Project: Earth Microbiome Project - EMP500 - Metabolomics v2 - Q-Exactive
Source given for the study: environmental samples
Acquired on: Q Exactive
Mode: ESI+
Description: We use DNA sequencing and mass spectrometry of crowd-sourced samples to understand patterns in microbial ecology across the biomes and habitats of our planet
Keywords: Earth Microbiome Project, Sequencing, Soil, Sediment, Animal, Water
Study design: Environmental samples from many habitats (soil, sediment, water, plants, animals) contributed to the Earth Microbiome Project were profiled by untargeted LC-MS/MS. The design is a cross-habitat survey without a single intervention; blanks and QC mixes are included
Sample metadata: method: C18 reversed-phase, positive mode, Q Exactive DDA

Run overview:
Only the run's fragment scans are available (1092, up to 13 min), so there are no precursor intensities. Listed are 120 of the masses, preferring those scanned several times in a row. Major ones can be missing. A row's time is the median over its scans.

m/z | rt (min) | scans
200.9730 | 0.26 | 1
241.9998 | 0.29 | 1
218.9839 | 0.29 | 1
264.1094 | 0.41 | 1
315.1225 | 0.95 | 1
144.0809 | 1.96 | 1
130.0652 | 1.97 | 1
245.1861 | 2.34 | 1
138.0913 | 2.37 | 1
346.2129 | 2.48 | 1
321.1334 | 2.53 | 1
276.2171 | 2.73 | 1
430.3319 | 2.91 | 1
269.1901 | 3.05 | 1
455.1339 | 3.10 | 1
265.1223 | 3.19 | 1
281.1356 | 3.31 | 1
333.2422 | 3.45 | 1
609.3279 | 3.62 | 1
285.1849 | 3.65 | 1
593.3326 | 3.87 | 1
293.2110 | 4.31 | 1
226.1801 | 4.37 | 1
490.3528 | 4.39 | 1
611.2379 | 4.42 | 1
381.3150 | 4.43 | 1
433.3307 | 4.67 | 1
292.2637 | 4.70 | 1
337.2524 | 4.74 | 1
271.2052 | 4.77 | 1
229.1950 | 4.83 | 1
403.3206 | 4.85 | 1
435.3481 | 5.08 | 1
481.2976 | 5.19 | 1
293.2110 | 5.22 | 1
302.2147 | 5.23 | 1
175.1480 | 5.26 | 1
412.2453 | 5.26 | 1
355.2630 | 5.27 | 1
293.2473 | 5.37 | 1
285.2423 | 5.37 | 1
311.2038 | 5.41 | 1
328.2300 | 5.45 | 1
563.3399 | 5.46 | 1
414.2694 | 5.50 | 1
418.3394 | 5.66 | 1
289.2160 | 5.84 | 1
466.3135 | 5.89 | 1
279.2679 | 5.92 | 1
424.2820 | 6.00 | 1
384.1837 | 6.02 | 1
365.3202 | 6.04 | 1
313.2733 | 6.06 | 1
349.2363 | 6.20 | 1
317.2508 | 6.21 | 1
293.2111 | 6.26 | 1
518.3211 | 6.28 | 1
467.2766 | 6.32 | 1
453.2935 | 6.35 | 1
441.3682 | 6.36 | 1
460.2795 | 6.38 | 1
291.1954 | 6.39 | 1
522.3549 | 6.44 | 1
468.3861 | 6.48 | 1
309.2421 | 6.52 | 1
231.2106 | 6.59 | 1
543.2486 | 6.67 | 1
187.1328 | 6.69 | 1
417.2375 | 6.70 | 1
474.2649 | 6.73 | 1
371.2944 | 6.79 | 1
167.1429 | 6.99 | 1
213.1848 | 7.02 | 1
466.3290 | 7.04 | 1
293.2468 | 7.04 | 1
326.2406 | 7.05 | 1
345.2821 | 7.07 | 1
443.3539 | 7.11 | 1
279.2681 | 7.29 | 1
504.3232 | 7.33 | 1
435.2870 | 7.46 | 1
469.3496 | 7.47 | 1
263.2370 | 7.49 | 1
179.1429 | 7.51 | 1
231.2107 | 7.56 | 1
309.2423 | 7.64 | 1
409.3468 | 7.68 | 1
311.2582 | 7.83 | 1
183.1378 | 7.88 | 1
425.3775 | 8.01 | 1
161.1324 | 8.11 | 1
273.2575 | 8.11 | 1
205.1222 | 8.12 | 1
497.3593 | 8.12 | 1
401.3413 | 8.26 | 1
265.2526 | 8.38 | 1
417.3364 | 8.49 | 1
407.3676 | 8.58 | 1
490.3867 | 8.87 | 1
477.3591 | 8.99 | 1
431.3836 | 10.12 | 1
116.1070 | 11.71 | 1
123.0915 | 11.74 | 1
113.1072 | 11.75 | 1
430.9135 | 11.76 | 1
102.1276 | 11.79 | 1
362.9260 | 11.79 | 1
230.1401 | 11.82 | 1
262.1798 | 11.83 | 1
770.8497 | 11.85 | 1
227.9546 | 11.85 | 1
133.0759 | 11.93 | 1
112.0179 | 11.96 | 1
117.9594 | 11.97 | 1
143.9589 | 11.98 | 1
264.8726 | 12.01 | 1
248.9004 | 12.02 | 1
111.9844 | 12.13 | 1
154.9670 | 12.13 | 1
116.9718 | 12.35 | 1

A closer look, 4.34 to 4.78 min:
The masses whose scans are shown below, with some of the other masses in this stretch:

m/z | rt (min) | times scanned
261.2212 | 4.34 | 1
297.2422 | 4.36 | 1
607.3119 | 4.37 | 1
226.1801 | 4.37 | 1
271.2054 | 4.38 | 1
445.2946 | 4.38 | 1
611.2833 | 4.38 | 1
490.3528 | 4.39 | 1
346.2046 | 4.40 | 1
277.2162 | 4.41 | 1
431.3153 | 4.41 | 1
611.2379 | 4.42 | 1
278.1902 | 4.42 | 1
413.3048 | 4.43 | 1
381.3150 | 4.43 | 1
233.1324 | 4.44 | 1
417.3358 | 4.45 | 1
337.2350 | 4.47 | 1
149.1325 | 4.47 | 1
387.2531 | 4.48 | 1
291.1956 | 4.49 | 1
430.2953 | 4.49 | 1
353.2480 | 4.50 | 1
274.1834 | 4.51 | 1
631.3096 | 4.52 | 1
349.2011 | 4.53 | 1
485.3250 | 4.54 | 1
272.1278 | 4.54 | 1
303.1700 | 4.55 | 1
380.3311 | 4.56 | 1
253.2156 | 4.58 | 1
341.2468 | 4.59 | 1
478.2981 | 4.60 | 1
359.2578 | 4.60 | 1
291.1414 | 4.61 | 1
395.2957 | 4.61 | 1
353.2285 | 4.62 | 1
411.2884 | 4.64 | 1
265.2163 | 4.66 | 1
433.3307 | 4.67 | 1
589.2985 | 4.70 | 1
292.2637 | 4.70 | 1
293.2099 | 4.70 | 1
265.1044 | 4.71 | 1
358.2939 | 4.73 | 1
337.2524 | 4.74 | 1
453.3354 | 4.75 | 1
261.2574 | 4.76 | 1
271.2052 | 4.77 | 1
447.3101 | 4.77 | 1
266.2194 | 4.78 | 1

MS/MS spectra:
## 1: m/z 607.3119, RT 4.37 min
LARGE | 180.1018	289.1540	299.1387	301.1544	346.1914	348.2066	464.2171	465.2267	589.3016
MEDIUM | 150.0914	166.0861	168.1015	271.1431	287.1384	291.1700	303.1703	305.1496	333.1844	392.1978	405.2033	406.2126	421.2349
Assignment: Ion C33H43N4O7+, likely [M+H]+ of C33H42N4O7; structure open. Class: Tetrapyrroles and derivatives.
Fragment ions:
589.3016 C33H41N4O6+ (loss of H2O)
465.2267 C28H33O6+
464.2171 C26H30N3O5+
421.2349 C25H31N3O3+•
406.2126 C24H28N3O3+
348.2066 C22H26N3O+
346.1914 C22H24N3O+
333.1844 C23H25O2+
305.1496 C16H21N2O4+
303.1703 C17H23N2O3+
301.1544 C17H21N2O3+
299.1387 C17H19N2O3+
291.1700 C16H23N2O3+
289.1540 C16H21N2O3+
287.1384 C16H19N2O3+
271.1431 C16H19N2O2+
180.1018 C10H14NO2+
168.1015 C9H14NO2+
166.0861 C9H12NO2+
150.0914 C9H12NO+

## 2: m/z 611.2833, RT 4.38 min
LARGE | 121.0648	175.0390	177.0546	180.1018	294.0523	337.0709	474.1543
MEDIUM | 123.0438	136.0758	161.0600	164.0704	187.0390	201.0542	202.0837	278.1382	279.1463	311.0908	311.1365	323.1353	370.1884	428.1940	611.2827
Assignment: Ion C33H40N4NaO6+, likely [M+Na]+ of C33H40N4O6; structure open. Class: Tetrapyrroles and derivatives. A better scan would help confirm this.
Fragment ions:
611.2827 C33H40N4NaO6+ precursor
428.1940 C24H27N3NaO3+
370.1884 C22H25N3NaO+
337.0709 C19H13O6+
323.1353 C14H19N4O5+
311.1365 C16H20N2NaO3+
279.1463 C16H20N2NaO+
278.1382 C15H20NO4+
202.0837 C10H13NNaO2+
201.0542 C12H9O3+
187.0390 C11H7O3+
180.1018 C10H14NO2+
177.0546 C10H9O3+
175.0390 C10H7O3+
164.0704 C9H10NO2+
161.0600 C10H9O2+
136.0758 C8H10NO+
123.0438 C7H7O2+
121.0648 C8H9O+

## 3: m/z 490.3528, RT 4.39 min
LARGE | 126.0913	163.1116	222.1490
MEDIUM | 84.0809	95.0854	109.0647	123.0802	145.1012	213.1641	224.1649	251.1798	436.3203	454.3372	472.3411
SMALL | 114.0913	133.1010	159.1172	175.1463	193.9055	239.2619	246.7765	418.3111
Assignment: Ion formula probably C29H48NO5+.
Fragment ions:
472.3411 C29H46NO4+ (loss of H2O)
436.3203 C29H42NO2+ (loss of 3 H2O)
418.3111 C29H40NO+
251.1798 C19H23+
224.1649 C13H22NO2+
222.1490 C13H20NO2+
213.1641 C16H21+
163.1116 C11H15O+
159.1172 C12H15+
145.1012 C11H13+
126.0913 C7H12NO+
123.0802 C8H11O+
114.0913 C6H12NO+
109.0647 C7H9O+
95.0854 C7H11+
84.0809 C5H10N+

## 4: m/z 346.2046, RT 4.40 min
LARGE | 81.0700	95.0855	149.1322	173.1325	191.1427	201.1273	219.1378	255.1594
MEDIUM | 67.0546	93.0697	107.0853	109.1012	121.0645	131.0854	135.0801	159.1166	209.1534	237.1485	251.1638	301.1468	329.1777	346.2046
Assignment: Level 4: C17H32NO4S+.
Fragment ions:
346.2046 C17H32NO4S+ precursor
329.1777 C17H29O4S+ (loss of NH3)
301.1468 C15H25O4S+ (loss of C2H7N)
255.1594 C14H23O4+ (loss of C3H9NS)
251.1638 C15H23O3+
237.1485 C14H21O3+
219.1378 C14H19O2+
209.1534 C13H21O2+
201.1273 C14H17O+
191.1427 C13H19O+
173.1325 C13H17+
159.1166 C12H15+
149.1322 C11H17+
135.0801 C9H11O+
131.0854 C10H11+
121.0645 C8H9O+
109.1012 C8H13+
107.0853 C8H11+
95.0855 C7H11+
93.0697 C7H9+
81.0700 C6H9+
67.0546 C5H7+

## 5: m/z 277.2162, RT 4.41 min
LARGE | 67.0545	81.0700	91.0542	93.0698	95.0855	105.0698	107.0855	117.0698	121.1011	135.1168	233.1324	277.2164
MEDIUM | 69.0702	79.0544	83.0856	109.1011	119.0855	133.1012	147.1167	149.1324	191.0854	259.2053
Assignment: Losses from the precursor: H2O to 259.2053. By mass alone: 149.1324 C11H17+, 147.1167 C11H15+, 133.1012 C10H13+, 119.0855 C9H11+, 117.0698 C9H9+, 109.1011 C8H13+, 107.0855 C8H11+, 105.0698 C8H9+, 95.0855 C7H11+, 93.0698 C7H9+, 91.0542 C7H7+, 83.0856 C6H11+, 81.0700 C6H9+, 79.0544 C6H7+, 69.0702 C5H9+, 67.0545 C5H7+. Commonly read as 91.0542 (benzyl or tropylium), though other structures fit.

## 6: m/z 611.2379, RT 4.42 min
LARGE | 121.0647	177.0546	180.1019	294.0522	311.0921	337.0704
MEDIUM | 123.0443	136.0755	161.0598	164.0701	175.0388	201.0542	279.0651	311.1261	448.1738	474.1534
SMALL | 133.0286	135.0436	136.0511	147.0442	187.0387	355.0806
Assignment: [M+H]+ of C35H34N2O8; a weak lead is COc1cc(C=CC(=O)NCCc2ccc(O)cc2)cc2c1OC(c1ccc(O)c(O)c1)C2C(=O)NCCc1ccc(O)cc1 or something close to it.
Fragment ions:
474.1534 C27H24NO7+
355.0806 C19H15O7+
337.0704 C19H13O6+
311.0921 C18H15O5+
294.0522 C17H10O5+•
279.0651 C17H11O4+
201.0542 C12H9O3+
187.0387 C11H7O3+
180.1019 C10H14NO2+
177.0546 C10H9O3+
175.0388 C10H7O3+
164.0701 C9H10NO2+
161.0598 C10H9O2+
147.0442 C9H7O2+
136.0755 C8H10NO+
135.0436 C8H7O2+
133.0286 C8H5O2+
123.0443 C7H7O2+
121.0647 C8H9O+

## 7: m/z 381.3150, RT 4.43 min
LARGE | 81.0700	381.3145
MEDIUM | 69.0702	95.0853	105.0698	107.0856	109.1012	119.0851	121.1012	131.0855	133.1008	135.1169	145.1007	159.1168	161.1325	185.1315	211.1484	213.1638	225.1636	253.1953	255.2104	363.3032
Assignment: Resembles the [M+H-H2O]+ spectrum of 24-oxocholesterol (LMST01010133) (CC(C)C(=O)CCC(C)C1CCC2C3CC=C4CC(O)CCC4(C)C3CCC12C, m/z 383.3308); the precursor differs by -H2. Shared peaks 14, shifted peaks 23. Ion formula C27H41O+. The scaffold is a hypothesis.
Fragment ions:
381.3145 C27H41O+ precursor
255.2104 C19H27+
253.1953 C19H25+
213.1638 C16H21+
211.1484 C16H19+
185.1315 C14H17+
161.1325 C12H17+
159.1168 C12H15+
145.1007 C11H13+
133.1008 C10H13+
131.0855 C10H11+
119.0851 C9H11+
109.1012 C8H13+
107.0856 C8H11+
105.0698 C8H9+
95.0853 C7H11+
81.0700 C6H9+
69.0702 C5H9+

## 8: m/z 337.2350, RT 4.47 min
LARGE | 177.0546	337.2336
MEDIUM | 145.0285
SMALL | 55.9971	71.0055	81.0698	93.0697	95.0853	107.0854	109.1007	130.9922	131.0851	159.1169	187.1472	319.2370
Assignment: Ion formula probably C18H34NaO4+. Another ion of the same compound would help confirm this.

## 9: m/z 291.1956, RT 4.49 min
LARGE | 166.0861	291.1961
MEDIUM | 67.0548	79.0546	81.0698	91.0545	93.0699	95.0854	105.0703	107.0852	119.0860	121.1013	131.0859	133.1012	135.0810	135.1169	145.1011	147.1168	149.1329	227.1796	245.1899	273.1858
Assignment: Ion formula C18H27O3+; adduct and structure open.

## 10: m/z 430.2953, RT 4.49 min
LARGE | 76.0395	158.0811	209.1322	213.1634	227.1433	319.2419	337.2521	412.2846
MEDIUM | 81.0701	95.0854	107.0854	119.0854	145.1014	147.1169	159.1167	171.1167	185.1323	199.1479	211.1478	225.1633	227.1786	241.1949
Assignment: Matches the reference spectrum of glycocholic acid. Formula C26H43NO6, ion [M+H-2H2O]+, structure CC(CCC(=O)NCC(=O)O)C1CCC2C3C(O)CC4CC(O)CCC4(C)C3CC(O)C12C. Belongs to Lipids and lipid-like molecules / Steroids and steroid derivatives.
Fragment ions:
412.2846 C26H38NO3+ (loss of H2O)
337.2521 C24H33O+ (loss of C2H7NO3)
319.2419 C24H31+
241.1949 C18H25+
227.1786 C17H23+
227.1433 C16H19O+
225.1633 C17H21+
213.1634 C16H21+
211.1478 C16H19+
209.1322 C16H17+
199.1479 C15H19+
185.1323 C14H17+
171.1167 C13H15+
159.1167 C12H15+
158.0811 C7H12NO3+
147.1169 C11H15+
145.1014 C11H13+
119.0854 C9H11+
107.0854 C8H11+
95.0854 C7H11+
81.0701 C6H9+
76.0395 C2H6NO2+

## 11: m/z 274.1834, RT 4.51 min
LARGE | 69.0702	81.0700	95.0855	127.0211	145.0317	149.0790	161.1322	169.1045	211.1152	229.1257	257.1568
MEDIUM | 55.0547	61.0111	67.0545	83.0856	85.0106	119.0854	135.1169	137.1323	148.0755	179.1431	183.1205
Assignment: Ion formula C14H28NO2S+; adduct and structure open.
Fragment ions:
257.1568 C14H25O2S+ (loss of NH3)
229.1257 C12H21O2S+ (loss of C2H7N)
211.1152 C12H19OS+
183.1205 C11H19S+ (loss of C3H9NO2)
179.1431 C12H19O+
169.1045 C10H17S+
161.1322 C12H17+
145.0317 C6H9O2S+
137.1323 C10H17+
127.0211 C6H7OS+
119.0854 C9H11+
95.0855 C7H11+
85.0106 C4H5S+
83.0856 C6H11+
81.0700 C6H9+
69.0702 C5H9+
67.0545 C5H7+
61.0111 C2H5S+
55.0547 C4H7+

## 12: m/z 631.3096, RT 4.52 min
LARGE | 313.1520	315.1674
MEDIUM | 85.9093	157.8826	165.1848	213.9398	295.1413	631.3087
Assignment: Ion formula probably C33H44N4NaO7+.
Fragment ions:
631.3087 C33H44N4NaO7+ precursor
315.1674 C16H24N2NaO3+
313.1520 C16H22N2NaO3+
295.1413 C16H20N2NaO2+

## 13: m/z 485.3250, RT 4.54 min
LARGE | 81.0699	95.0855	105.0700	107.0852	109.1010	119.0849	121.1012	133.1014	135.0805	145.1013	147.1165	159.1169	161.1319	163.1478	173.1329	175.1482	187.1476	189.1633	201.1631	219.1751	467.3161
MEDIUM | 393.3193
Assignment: Ion C30H45O5+, likely [M+H]+ of C30H44O5; structure open.
Fragment ions:
467.3161 C30H43O4+ (loss of H2O)
219.1751 C15H23O+
201.1631 C15H21+
189.1633 C14H21+
187.1476 C14H19+
175.1482 C13H19+
173.1329 C13H17+
163.1478 C12H19+
161.1319 C12H17+
159.1169 C12H15+
147.1165 C11H15+
145.1013 C11H13+
135.0805 C9H11O+
133.1014 C10H13+
119.0849 C9H11+
109.1010 C8H13+
107.0852 C8H11+
105.0700 C8H9+
95.0855 C7H11+
81.0699 C6H9+

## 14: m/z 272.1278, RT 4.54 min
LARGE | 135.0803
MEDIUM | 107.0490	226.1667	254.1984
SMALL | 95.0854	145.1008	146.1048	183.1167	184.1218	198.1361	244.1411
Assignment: Ion formula probably C16H18NO3+.
Fragment ions:
135.0803 C9H11O+
107.0490 C7H7O+

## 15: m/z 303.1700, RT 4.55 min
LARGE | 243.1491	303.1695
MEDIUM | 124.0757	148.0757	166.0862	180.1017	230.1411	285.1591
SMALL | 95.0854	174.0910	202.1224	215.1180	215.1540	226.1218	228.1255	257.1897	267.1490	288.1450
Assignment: [M+H]+ of C17H22N2O3; a weak lead is CCC1=C(C)C(=O)NC1=Cc1[nH]c(C)c(CCC(=O)O)c1C or something close to it. Class: Tetrapyrroles and derivatives.
Fragment ions:
303.1695 C17H23N2O3+ precursor
285.1591 C17H21N2O2+ (loss of H2O)
243.1491 C15H19N2O+ (loss of C2H4O2)
180.1017 C10H14NO2+
166.0862 C9H12NO2+
148.0757 C9H10NO+
124.0757 C7H10NO+
Possible structures for C17H22N2O3 [M+H]+ (probability):
CCC1=C(C)C(=O)NC1=Cc1[nH]c(C)c(CCC(=O)O)c1C, p=0.29
CCC1=C(CC)C(=Cc2[nH]cc(CCC(=O)O)c2C)NC1=O, p=0.05
CCC1=C(C)C(=O)NC1=Cc1cc(C)c(CCCC(=O)O)[nH]1, p=0.04
something else, p=0.62

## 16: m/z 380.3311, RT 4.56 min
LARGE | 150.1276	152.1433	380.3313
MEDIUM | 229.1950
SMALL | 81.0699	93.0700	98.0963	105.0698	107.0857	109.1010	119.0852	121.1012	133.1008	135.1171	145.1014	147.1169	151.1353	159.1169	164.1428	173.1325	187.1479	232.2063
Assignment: The ion is best explained as C27H42N+.
Fragment ions:
380.3313 C27H42N+ precursor
232.2063 C16H26N+
229.1950 C17H25+
173.1325 C13H17+
159.1169 C12H15+
152.1433 C10H18N+
150.1276 C10H16N+
147.1169 C11H15+
145.1014 C11H13+
133.1008 C10H13+
119.0852 C9H11+
105.0698 C8H9+
98.0963 C6H12N+
93.0700 C7H9+

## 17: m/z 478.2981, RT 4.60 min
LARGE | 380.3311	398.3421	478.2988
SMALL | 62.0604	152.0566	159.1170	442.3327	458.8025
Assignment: Ion formula probably C27H44NO4S+.
Fragment ions:
478.2988 C27H44NO4S+ precursor
398.3421 C27H44NO+ (loss of SO3)
380.3311 C27H42N+ (loss of H2O4S)
62.0604 C2H8NO+

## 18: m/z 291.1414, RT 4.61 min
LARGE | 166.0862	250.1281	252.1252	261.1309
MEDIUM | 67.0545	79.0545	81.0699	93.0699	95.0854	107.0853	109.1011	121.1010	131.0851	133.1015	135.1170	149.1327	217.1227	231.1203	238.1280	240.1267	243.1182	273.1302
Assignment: Losses from the precursor: H2O to 273.1302, CH2O to 261.1309, C2H4O2 to 231.1203. By mass alone: 166.0862 C9H12NO2+, 149.1327 C11H17+, 133.1015 C10H13+, 131.0851 C10H11+, 109.1011 C8H13+, 107.0853 C8H11+, 95.0854 C7H11+, 93.0699 C7H9+, 81.0699 C6H9+, 79.0545 C6H7+, 67.0545 C5H7+.

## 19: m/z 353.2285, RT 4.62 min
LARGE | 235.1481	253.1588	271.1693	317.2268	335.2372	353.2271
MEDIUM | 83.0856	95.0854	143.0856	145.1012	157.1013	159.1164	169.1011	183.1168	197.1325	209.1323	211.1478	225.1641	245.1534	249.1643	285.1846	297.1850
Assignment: By mass alone: 169.1011 C13H13+, 159.1164 C12H15+, 157.1013 C12H13+, 145.1012 C11H13+, 143.0856 C11H11+, 95.0854 C7H11+, 83.0856 C6H11+.

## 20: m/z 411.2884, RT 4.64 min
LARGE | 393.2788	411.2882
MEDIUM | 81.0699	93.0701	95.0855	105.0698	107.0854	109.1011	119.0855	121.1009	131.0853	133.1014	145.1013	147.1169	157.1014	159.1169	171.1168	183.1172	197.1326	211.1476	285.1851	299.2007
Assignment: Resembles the [M+H-H2O]+ spectrum of 9-acetyl-17-hydroxy-10,14-dimethyl-20-oxahexacyclo[11.9.0.0<2,10>.0<4,9>.0<14, 19>.0<19,21>]docosane (CC(=O)C12CCCCC1CC1C3CC4OC45CC(O)CCC5(C)C3CCC12C, m/z 369.2788); the precursor differs by +C2H2O. (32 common, 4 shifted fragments) Ion formula C27H39O3+. The link is tentative.
Fragment ions:
411.2882 C27H39O3+ precursor
393.2788 C27H37O2+ (loss of H2O)
211.1476 C16H19+
197.1326 C15H17+
183.1172 C14H15+
171.1168 C13H15+
159.1169 C12H15+
157.1014 C12H13+
147.1169 C11H15+
145.1013 C11H13+
133.1014 C10H13+
131.0853 C10H11+
119.0855 C9H11+
109.1011 C8H13+
107.0854 C8H11+
105.0698 C8H9+
95.0855 C7H11+
93.0701 C7H9+
81.0699 C6H9+

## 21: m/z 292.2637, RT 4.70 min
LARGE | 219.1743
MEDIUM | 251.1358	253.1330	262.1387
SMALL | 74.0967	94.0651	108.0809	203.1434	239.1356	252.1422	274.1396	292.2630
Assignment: Ion formula probably C19H34NO+. A better scan would help confirm this.
Fragment ions:
292.2630 C19H34NO+ precursor
219.1743 C15H23O+ (loss of C4H11N)
74.0967 C4H12N+

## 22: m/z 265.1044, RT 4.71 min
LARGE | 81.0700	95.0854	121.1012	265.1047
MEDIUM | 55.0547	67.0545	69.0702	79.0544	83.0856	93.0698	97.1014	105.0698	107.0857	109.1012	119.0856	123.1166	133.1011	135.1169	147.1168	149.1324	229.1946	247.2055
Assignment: Ion formula probably C12H18NaO5+.
Fragment ions:
265.1047 C12H18NaO5+ precursor
147.1168 C11H15+
133.1011 C10H13+
123.1166 C9H15+
119.0856 C9H11+
109.1012 C8H13+
107.0857 C8H11+
105.0698 C8H9+
97.1014 C7H13+
95.0854 C7H11+
93.0698 C7H9+
83.0856 C6H11+
81.0700 C6H9+
79.0544 C6H7+
69.0702 C5H9+
67.0545 C5H7+
55.0547 C4H7+

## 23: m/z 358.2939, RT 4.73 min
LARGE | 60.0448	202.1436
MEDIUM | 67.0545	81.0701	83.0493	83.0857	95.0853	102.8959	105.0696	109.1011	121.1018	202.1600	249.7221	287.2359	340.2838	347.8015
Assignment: Losses from the precursor: H2O to 340.2838. By mass alone: 109.1011 C8H13+, 105.0696 C8H9+, 95.0853 C7H11+, 83.0857 C6H11+, 83.0493 C5H7O+, 81.0701 C6H9+, 67.0545 C5H7+, 60.0448 C2H6NO+.

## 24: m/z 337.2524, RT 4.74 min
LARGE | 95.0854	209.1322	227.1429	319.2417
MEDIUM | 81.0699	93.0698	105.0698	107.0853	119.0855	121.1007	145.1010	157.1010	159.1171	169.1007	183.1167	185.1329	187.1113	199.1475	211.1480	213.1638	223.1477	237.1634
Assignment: Ion formula probably C24H33O+. A better scan would help confirm this.
Fragment ions:
319.2417 C24H31+ (loss of H2O)
237.1634 C18H21+
227.1429 C16H19O+
223.1477 C17H19+
213.1638 C16H21+
211.1480 C16H19+
209.1322 C16H17+
199.1475 C15H19+
187.1113 C13H15O+
185.1329 C14H17+
183.1167 C14H15+
169.1007 C13H13+
159.1171 C12H15+
157.1010 C12H13+
145.1010 C11H13+
119.0855 C9H11+
107.0853 C8H11+
105.0698 C8H9+
95.0854 C7H11+
93.0698 C7H9+
81.0699 C6H9+

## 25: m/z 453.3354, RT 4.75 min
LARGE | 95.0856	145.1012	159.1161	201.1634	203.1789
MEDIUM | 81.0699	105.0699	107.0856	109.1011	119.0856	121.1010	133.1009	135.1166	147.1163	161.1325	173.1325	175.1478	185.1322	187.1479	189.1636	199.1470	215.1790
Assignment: By mass alone: 173.1325 C13H17+, 161.1325 C12H17+, 145.1012 C11H13+, 133.1009 C10H13+, 119.0856 C9H11+, 109.1011 C8H13+, 107.0856 C8H11+, 105.0699 C8H9+, 95.0856 C7H11+, 81.0699 C6H9+.

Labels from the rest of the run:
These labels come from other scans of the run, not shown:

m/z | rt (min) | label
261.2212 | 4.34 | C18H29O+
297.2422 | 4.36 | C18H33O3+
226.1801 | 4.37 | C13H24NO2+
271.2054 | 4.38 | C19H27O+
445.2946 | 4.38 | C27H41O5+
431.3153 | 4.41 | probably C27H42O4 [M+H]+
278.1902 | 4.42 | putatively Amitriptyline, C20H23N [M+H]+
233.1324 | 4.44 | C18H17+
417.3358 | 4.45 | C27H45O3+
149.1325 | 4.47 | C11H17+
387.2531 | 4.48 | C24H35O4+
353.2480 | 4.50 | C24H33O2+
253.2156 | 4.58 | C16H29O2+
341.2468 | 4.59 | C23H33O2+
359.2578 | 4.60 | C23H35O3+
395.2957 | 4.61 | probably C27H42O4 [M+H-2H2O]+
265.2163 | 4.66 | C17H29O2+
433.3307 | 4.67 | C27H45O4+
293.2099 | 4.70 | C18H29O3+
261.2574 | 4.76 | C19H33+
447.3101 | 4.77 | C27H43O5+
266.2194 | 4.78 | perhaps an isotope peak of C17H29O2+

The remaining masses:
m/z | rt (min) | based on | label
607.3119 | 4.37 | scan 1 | probably C33H42N4O7 [M+H]+
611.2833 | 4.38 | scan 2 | probably C33H40N4O6 [M+Na]+
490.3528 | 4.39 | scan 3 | tentatively C29H48NO5+
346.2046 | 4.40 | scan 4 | C17H32NO4S+
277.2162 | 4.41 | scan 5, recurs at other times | unknown (perhaps background, or a peak's tail)
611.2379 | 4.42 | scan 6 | tentatively COc1cc(C=CC(=O)NCCc2ccc(O)cc2)cc2c1OC(c1ccc(O)c(O)c1)C2C(=O)NCCc1ccc(O)cc1 or an isomer, C35H34N2O8 [M+H]+
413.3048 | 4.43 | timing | probably [M+H-H2O]+ of the molecule that gives 431.3153 (C27H42O4)
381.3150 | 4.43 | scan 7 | C27H41O+
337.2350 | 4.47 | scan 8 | tentatively C18H34NaO4+
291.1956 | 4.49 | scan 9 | probably C18H27O3+
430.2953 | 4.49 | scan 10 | putatively glycocholic acid, C26H43NO6 [M+H-2H2O]+
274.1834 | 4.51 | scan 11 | C14H28NO2S+
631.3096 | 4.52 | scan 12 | tentatively C33H44N4NaO7+
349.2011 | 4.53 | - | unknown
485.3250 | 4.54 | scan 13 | probably C30H44O5 [M+H]+
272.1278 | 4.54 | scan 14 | tentatively C16H18NO3+
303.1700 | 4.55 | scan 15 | tentatively CCC1=C(C)C(=O)NC1=Cc1[nH]c(C)c(CCC(=O)O)c1C or an isomer, C17H22N2O3 [M+H]+
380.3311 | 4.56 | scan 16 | C27H42N+
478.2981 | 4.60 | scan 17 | tentatively C27H44NO4S+
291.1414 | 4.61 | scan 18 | unknown
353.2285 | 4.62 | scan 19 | unknown
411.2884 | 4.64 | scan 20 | C27H39O3+
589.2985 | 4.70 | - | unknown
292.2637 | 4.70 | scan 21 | tentatively C19H34NO+
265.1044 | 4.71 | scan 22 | tentatively C12H18NaO5+
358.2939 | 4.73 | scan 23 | unknown
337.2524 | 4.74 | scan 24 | tentatively C24H33O+
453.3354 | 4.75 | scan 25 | unknown
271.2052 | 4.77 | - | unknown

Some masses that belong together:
- At 4.41 min, 2 masses probably come from one molecule, C27H42O4: 431.3153 [M+H]+ and 413.3048 [M+H-H2O]+.